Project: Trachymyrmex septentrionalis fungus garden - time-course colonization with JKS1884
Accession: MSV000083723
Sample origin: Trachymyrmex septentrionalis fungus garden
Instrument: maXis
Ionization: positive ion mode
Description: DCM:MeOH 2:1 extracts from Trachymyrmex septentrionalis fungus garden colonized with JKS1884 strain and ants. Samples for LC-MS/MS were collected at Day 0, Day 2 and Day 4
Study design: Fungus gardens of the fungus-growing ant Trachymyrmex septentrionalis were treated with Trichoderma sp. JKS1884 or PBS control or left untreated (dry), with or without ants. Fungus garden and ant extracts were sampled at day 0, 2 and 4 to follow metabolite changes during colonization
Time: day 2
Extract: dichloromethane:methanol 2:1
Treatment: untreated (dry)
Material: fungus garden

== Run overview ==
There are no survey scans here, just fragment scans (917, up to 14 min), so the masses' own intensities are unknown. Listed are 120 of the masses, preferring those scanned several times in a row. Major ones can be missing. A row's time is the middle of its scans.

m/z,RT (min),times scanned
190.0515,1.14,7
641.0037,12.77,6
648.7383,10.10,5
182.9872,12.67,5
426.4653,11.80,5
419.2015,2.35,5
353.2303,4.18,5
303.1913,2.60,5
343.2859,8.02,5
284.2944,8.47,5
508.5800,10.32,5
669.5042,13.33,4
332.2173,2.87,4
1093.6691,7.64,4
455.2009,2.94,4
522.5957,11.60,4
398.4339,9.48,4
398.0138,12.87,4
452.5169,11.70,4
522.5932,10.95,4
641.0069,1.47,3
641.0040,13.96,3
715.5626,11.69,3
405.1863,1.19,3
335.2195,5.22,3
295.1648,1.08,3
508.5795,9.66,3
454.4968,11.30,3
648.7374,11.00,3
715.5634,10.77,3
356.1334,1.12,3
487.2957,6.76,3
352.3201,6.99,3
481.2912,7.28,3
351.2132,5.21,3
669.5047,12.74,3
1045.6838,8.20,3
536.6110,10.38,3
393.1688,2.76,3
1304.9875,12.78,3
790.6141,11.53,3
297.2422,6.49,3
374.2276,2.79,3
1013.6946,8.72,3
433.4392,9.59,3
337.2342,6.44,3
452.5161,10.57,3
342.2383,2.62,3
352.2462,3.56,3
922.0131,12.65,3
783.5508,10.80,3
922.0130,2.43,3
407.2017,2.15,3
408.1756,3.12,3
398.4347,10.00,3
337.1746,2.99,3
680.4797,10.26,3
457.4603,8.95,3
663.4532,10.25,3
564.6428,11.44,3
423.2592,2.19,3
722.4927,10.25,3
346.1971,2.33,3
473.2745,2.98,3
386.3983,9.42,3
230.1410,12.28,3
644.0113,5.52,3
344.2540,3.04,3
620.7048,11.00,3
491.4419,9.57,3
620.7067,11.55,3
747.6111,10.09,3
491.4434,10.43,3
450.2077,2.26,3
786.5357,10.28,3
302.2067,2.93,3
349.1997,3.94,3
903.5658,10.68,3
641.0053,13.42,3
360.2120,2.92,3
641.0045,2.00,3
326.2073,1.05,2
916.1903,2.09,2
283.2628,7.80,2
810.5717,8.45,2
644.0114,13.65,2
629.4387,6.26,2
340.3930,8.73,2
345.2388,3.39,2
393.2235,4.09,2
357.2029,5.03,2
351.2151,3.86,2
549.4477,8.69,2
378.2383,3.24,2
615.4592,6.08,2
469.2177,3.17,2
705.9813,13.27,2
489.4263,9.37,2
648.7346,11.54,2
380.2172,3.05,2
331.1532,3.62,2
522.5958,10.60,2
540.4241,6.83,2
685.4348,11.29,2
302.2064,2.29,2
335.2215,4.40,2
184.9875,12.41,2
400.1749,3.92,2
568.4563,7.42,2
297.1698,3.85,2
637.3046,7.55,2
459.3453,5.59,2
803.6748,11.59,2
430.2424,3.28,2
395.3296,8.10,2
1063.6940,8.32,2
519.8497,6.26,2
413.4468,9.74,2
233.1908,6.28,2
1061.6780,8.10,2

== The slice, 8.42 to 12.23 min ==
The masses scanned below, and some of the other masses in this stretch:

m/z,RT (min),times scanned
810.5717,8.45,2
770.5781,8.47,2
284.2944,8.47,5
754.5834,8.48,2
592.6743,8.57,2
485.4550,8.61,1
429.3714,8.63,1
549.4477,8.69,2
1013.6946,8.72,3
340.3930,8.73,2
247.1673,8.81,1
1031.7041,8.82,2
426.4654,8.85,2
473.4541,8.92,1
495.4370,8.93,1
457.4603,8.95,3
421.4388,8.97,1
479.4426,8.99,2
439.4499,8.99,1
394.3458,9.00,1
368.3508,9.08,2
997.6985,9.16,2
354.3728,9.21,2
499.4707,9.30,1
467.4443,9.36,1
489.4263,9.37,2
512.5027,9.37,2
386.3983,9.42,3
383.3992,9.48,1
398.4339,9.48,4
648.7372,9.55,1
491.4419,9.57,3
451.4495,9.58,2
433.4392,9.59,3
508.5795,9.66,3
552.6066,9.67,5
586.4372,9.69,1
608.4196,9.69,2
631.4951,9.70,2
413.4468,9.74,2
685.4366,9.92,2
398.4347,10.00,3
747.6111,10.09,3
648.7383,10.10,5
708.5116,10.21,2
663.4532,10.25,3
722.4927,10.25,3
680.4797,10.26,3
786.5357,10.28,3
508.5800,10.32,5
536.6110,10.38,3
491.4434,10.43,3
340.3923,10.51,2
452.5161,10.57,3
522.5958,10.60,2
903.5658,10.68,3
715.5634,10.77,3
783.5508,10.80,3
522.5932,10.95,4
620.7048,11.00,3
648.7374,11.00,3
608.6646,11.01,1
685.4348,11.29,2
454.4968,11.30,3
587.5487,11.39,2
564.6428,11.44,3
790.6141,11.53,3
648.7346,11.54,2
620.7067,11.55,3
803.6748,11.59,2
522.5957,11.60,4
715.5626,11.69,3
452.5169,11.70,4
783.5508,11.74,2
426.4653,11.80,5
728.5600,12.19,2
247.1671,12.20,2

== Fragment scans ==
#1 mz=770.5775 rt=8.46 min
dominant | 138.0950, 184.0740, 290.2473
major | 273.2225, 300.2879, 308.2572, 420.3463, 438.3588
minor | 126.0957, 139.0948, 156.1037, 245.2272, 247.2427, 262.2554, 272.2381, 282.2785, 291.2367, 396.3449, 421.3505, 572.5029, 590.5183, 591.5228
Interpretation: Losses from the precursor: C6H12O6 to 590.5183. Low-mass fragments fit 156.1037 C8H14NO2+. No formula scored well. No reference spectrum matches.

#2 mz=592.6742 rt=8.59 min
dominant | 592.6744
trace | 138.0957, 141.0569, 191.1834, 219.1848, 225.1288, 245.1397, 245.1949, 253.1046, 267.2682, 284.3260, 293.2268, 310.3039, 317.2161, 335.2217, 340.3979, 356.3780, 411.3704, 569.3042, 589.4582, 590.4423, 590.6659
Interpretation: Tentative composition C41H86N+.

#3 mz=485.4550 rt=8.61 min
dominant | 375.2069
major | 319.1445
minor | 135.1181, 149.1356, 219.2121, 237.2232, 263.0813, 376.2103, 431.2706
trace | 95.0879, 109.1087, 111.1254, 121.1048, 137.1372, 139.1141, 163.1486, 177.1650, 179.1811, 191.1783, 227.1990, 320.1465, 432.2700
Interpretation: Likely formula C30H60O4 ([M+H]+, ion C30H61O4+). Much of the strong signal is not assigned to this ion.

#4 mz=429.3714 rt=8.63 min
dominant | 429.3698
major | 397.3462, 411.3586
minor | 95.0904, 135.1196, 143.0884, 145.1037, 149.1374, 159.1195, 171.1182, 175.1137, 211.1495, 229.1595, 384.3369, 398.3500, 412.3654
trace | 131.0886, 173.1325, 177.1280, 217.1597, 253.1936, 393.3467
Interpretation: Losses from the precursor: CH4O to 397.3462. Low-mass fragments fit 171.1182 C13H15+. No formula scored well. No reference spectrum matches.

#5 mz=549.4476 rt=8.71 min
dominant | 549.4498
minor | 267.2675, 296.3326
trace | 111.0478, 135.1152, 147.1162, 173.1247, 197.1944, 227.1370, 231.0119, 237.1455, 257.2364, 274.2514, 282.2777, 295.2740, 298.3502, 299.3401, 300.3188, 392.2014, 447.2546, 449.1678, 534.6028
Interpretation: Composition C32H62NaO5+; not identified further. Another ion of the same compound would help confirm this.

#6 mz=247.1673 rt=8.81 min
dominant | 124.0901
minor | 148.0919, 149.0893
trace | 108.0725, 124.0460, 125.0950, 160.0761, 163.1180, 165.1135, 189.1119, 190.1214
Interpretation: Tentative composition C12H19N6+. A better scan would help confirm this. Much of the strong signal is not assigned to this ion.

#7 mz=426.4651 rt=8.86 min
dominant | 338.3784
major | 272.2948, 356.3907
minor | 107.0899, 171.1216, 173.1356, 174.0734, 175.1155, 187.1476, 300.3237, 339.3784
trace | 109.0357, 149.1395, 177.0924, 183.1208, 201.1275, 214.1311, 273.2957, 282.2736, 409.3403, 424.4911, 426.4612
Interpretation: Tentative composition C28H60NO+. Estimated probability 0.63.
Peak assignments:
  m/z 272.2948 C17H38NO+
  m/z 338.3784 C23H48N+ loss of C5H12O
  m/z 356.3907 C23H50NO+ loss of C5H10

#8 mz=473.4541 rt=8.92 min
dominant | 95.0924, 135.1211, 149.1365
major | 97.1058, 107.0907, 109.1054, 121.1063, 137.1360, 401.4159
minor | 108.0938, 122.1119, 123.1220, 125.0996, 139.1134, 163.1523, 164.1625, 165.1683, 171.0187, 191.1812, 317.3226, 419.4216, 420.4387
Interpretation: Likely formula C29H60O4 ([M+H]+, ion C29H61O4+). Much of the strong signal is not assigned to this ion.

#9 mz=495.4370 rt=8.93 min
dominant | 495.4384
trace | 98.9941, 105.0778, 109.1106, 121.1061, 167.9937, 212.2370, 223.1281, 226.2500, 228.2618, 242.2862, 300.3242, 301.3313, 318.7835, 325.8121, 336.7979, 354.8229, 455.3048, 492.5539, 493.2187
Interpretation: Comes out with scan 8, and the two masses fit one molecule, C29H60O4, as [M+H]+ there and [M+Na]+ here. So this ion is probably C29H60NaO4+.

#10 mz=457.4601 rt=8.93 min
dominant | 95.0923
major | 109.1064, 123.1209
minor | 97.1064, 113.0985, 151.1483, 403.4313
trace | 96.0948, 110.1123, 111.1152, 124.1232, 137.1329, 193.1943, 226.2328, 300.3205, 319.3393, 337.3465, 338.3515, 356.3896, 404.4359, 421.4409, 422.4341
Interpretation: Likely formula C29H60O3 ([M+H]+, ion C29H61O3+). Much of the strong signal is not assigned to this ion.

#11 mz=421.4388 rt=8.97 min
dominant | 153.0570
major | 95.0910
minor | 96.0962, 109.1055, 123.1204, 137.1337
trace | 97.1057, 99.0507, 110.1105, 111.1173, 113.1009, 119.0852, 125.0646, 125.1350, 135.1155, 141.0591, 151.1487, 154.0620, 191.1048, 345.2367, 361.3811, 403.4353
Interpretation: Comes out with scan 10, and the two masses fit one molecule, C29H60O3, as [M+H]+ there and [M+H-2H2O]+ here. The ion is then C29H57O+.

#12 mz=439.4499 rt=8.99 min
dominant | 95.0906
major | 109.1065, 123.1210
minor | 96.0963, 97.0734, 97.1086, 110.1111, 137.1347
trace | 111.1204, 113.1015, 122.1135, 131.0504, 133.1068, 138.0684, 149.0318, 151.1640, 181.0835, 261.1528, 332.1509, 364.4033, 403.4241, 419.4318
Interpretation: Appears at about the same time as scan 10, and the two masses fit one molecule, C29H60O3, as [M+H]+ there and [M+H-H2O]+ here. That would make the ion C29H59O2+.

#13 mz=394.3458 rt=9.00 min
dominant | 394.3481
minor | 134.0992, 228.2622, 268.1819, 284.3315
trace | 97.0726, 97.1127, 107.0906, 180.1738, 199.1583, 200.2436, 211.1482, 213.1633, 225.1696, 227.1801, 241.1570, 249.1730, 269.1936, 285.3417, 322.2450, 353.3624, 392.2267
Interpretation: Tentative composition C28H44N+. A better scan would help confirm this.

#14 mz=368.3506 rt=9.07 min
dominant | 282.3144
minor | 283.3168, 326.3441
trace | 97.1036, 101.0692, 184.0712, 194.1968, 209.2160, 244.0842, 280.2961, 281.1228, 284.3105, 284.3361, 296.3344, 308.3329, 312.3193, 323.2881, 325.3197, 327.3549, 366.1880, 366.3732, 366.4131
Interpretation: Composition C23H46NO2+; not identified further. A better scan would help confirm this.

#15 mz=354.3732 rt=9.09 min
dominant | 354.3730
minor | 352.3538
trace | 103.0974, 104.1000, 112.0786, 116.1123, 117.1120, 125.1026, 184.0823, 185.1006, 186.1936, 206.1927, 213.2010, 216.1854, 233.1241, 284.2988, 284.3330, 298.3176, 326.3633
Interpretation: Tentative composition C23H48NO+. A better scan would help confirm this.

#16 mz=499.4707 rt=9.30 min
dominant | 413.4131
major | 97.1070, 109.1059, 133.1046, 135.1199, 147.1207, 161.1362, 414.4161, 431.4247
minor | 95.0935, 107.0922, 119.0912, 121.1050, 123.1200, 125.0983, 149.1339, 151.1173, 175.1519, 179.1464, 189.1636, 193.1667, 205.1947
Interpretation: Composition C31H63O4+; not identified further. A better scan would help confirm this. Much of the strong signal is not assigned to this ion.

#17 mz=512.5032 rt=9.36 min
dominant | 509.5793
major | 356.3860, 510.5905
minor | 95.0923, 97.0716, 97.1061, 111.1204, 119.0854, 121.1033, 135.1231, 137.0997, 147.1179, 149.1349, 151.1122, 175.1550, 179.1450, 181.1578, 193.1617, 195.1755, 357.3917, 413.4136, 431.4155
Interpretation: Composition C32H66NO3+; not identified further. A better scan would help confirm this. Much of the strong signal is not assigned to this ion.

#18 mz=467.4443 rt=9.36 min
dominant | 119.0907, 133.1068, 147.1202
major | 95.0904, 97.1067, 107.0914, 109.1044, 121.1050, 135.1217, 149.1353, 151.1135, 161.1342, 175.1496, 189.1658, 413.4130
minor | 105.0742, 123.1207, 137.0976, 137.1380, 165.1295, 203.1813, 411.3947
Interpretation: Likely formula C30H58O3 ([M+H]+, ion C30H59O3+). Much of the strong signal is not assigned to this ion.

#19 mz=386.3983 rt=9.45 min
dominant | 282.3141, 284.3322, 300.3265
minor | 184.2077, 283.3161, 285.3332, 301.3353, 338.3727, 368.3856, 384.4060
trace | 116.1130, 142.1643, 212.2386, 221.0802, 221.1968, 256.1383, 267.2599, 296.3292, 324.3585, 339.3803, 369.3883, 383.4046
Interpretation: Tentative composition C24H52NO2+. Another ion of the same compound would help confirm this.

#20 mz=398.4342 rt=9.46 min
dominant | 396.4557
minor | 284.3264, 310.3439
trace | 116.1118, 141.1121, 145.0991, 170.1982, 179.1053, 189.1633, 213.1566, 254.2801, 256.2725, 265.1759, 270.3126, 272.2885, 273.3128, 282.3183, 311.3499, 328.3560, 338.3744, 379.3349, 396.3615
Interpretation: Tentative composition C26H56NO+. A better scan would help confirm this. Much of the strong signal is not assigned to this ion.

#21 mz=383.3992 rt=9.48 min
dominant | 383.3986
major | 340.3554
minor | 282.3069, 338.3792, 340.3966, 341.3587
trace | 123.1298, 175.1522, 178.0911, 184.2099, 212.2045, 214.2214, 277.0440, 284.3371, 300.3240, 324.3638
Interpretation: Tentative composition C24H51N2O+. A better scan would help confirm this.

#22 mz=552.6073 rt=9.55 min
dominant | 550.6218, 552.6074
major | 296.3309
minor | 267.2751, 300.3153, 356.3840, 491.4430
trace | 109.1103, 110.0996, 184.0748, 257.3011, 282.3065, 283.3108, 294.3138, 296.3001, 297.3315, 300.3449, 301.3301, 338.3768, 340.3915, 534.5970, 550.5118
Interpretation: Composition C37H78NO+; not identified further. A better scan would help confirm this.

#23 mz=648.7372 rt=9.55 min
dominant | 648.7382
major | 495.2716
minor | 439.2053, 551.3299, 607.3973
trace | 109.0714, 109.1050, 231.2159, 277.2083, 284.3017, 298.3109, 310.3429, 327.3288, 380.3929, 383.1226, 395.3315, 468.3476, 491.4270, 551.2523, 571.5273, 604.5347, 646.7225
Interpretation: Tentative composition C45H94N+. A better scan would help confirm this.

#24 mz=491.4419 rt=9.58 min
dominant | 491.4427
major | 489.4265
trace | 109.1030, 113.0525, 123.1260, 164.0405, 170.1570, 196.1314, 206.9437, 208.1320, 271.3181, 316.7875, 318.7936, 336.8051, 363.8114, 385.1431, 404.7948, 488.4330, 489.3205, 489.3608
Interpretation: Tentative composition C30H60NaO3+. A better scan would help confirm this.

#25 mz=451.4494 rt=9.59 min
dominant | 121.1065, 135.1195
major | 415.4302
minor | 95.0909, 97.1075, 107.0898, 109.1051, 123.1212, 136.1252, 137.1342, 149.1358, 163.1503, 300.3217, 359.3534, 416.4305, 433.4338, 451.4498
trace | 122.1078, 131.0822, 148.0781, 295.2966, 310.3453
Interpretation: Tentative composition C30H59O2+. Much of the strong signal is not assigned to this ion.

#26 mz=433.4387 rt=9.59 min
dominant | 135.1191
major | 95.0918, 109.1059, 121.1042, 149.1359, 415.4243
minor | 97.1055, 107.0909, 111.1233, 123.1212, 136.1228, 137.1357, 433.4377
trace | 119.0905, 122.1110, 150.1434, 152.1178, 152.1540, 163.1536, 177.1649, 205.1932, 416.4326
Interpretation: Tentative composition C30H57O+. Much of the strong signal is not assigned to this ion.

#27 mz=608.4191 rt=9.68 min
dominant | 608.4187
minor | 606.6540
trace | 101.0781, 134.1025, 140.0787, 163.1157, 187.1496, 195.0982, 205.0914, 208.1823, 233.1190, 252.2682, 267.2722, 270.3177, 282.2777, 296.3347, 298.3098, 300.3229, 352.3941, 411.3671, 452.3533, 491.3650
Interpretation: Tentative composition C36H60NNaO3P+. Another ion of the same compound would help confirm this.

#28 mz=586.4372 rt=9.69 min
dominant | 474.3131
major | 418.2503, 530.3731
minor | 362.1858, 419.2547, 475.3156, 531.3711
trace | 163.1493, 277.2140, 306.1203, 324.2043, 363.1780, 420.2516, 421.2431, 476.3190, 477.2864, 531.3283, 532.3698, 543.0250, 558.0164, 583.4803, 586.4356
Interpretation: Likely formula C36H60NO3P ([M+H]+, ion C36H61NO3P+). A better scan would help confirm this. Estimated probability 0.77.
Possible structures for C36H60NO3P [M+H]+ (probability):
  CCCCN(CCCC)P(=O)(Oc1ccc(C(C)(C)C)cc1C(C)(C)C)Oc1ccc(C(C)(C)C)cc1C(C)(C)C (in silico) (9%)
  CC(C)(C)c1cc(C(C)(C)C)c(OP(N)(=O)Oc2c(C(C)(C)C)cc(C(C)(C)C)cc2C(C)(C)C)c(C(C)(C)C)c1 (in silico) (3%)
  something else (88%)
Peak assignments:
  m/z 418.2503 C24H37NO3P+
  m/z 474.3131 C28H45NO3P+
  m/z 586.4356 C36H61NO3P+ precursor

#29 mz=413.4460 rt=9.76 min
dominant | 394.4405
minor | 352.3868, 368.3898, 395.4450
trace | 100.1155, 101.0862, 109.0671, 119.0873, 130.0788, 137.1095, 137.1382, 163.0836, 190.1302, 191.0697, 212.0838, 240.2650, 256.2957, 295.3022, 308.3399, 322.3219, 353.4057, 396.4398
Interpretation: Tentative composition C26H57N2O+. Another ion of the same compound would help confirm this. Much of the strong signal is not assigned to this ion.

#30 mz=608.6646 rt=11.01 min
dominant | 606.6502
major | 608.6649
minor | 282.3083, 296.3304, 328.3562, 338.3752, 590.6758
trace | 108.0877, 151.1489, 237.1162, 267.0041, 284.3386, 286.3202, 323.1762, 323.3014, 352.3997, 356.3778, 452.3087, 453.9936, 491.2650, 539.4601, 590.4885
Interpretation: Tentative composition C41H86NO+. A better scan would help confirm this.

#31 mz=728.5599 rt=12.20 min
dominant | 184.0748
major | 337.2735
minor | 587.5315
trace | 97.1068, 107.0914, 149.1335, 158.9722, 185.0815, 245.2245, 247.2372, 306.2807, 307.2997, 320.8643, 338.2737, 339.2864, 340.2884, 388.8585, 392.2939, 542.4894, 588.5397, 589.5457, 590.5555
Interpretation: Composition C41H79NO7P+; not identified further. Estimated probability 0.94. Likely class: Glycerophospholipids.
Peak assignments:
  m/z 184.0748 C5H15NO4P+
  m/z 307.2997 C21H39O+
  m/z 337.2735 C21H37O3+
  m/z 392.2939 C20H43NO4P+

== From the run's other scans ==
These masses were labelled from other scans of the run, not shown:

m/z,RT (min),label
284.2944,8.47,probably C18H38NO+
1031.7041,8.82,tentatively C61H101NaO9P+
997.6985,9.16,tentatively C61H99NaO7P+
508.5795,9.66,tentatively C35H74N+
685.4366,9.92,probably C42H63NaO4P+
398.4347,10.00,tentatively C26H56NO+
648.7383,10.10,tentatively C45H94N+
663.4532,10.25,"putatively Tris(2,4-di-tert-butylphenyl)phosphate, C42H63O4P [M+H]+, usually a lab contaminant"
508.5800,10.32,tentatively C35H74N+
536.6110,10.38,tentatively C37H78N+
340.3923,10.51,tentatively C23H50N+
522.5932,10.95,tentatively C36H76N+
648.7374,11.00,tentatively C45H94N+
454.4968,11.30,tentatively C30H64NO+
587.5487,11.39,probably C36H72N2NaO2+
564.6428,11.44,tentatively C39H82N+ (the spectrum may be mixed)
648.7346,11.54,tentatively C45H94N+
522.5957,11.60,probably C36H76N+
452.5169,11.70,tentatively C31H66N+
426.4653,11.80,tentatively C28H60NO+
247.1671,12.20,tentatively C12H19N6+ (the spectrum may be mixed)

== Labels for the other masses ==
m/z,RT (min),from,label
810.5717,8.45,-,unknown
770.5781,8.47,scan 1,unknown
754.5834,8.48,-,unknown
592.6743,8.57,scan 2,tentatively C41H86N+
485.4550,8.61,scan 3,probably C30H60O4 [M+H]+ (the spectrum may be mixed)
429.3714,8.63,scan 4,unknown
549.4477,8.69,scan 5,probably C32H62NaO5+
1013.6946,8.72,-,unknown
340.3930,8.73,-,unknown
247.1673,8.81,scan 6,tentatively C12H19N6+ (the spectrum may be mixed)
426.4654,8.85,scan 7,tentatively C28H60NO+
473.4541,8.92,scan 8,probably C29H60O4 [M+H]+ (the spectrum may be mixed)
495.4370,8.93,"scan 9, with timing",probably [M+Na]+ of the molecule that gives 473.4541 (C29H60O4)
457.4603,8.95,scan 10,probably C29H60O3 [M+H]+ (the spectrum may be mixed)
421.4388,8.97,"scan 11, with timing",probably [M+H-2H2O]+ of the molecule that gives 457.4603 (C29H60O3)
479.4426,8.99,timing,probably [M+Na]+ of the molecule that gives 457.4603 (C29H60O3)
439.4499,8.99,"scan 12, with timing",probably [M+H-H2O]+ of the molecule that gives 457.4603 (C29H60O3)
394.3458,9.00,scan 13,tentatively C28H44N+
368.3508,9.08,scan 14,probably C23H46NO2+
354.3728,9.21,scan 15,tentatively C23H48NO+
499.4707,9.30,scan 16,probably C31H63O4+ (the spectrum may be mixed)
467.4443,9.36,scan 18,probably C30H58O3 [M+H]+ (the spectrum may be mixed)
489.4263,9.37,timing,probably [M+Na]+ of the molecule that gives 467.4443 (C30H58O3)
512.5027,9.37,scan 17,probably C32H66NO3+ (the spectrum may be mixed)
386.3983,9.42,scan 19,tentatively C24H52NO2+
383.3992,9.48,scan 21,tentatively C24H51N2O+
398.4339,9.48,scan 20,tentatively C26H56NO+ (the spectrum may be mixed)
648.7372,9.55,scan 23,tentatively C45H94N+
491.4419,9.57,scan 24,tentatively C30H60NaO3+
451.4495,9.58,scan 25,tentatively C30H59O2+ (the spectrum may be mixed)
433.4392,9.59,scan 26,tentatively C30H57O+ (the spectrum may be mixed)
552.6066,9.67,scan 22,probably C37H78NO+
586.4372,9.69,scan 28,probably C36H60NO3P [M+H]+
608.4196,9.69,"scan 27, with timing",probably [M+Na]+ of the molecule that gives 586.4372 (C36H60NO3P)
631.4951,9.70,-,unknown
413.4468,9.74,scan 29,tentatively C26H57N2O+ (the spectrum may be mixed)
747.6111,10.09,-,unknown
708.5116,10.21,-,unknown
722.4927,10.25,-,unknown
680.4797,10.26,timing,"probably [M+NH4]+ of the molecule that gives 663.4532 (putatively Tris(2,4-di-tert-butylphenyl)phosphate), usually a lab contaminant"
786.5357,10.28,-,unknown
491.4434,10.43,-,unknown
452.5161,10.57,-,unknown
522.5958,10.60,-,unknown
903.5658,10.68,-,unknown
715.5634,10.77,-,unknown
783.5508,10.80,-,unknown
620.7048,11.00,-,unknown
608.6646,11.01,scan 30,tentatively C41H86NO+
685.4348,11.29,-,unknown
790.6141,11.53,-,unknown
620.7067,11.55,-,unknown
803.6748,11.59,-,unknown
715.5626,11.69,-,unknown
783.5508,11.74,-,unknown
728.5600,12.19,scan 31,C41H79NO7P+

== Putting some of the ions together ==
- At 8.92 min, 2 masses probably come from one molecule, C29H60O4: 473.4541 [M+H]+ and 495.4370 [M+Na]+.
- At 8.95 min, 4 masses probably come from one molecule, C29H60O3: 457.4603 [M+H]+, 479.4426 [M+Na]+, 439.4499 [M+H-H2O]+ and 421.4388 [M+H-2H2O]+.
- At 9.36 min, 2 masses probably come from one molecule, C30H58O3: 467.4443 [M+H]+ and 489.4263 [M+Na]+.
- At 9.69 min, 2 masses probably come from one molecule, C36H60NO3P: 586.4372 [M+H]+ and 608.4196 [M+Na]+.
- At 10.25 min, 2 masses probably come from one molecule, putatively Tris(2,4-di-tert-butylphenyl)phosphate (C42H63O4P), usually a lab contaminant: 663.4532 [M+H]+ and 680.4797 [M+NH4]+.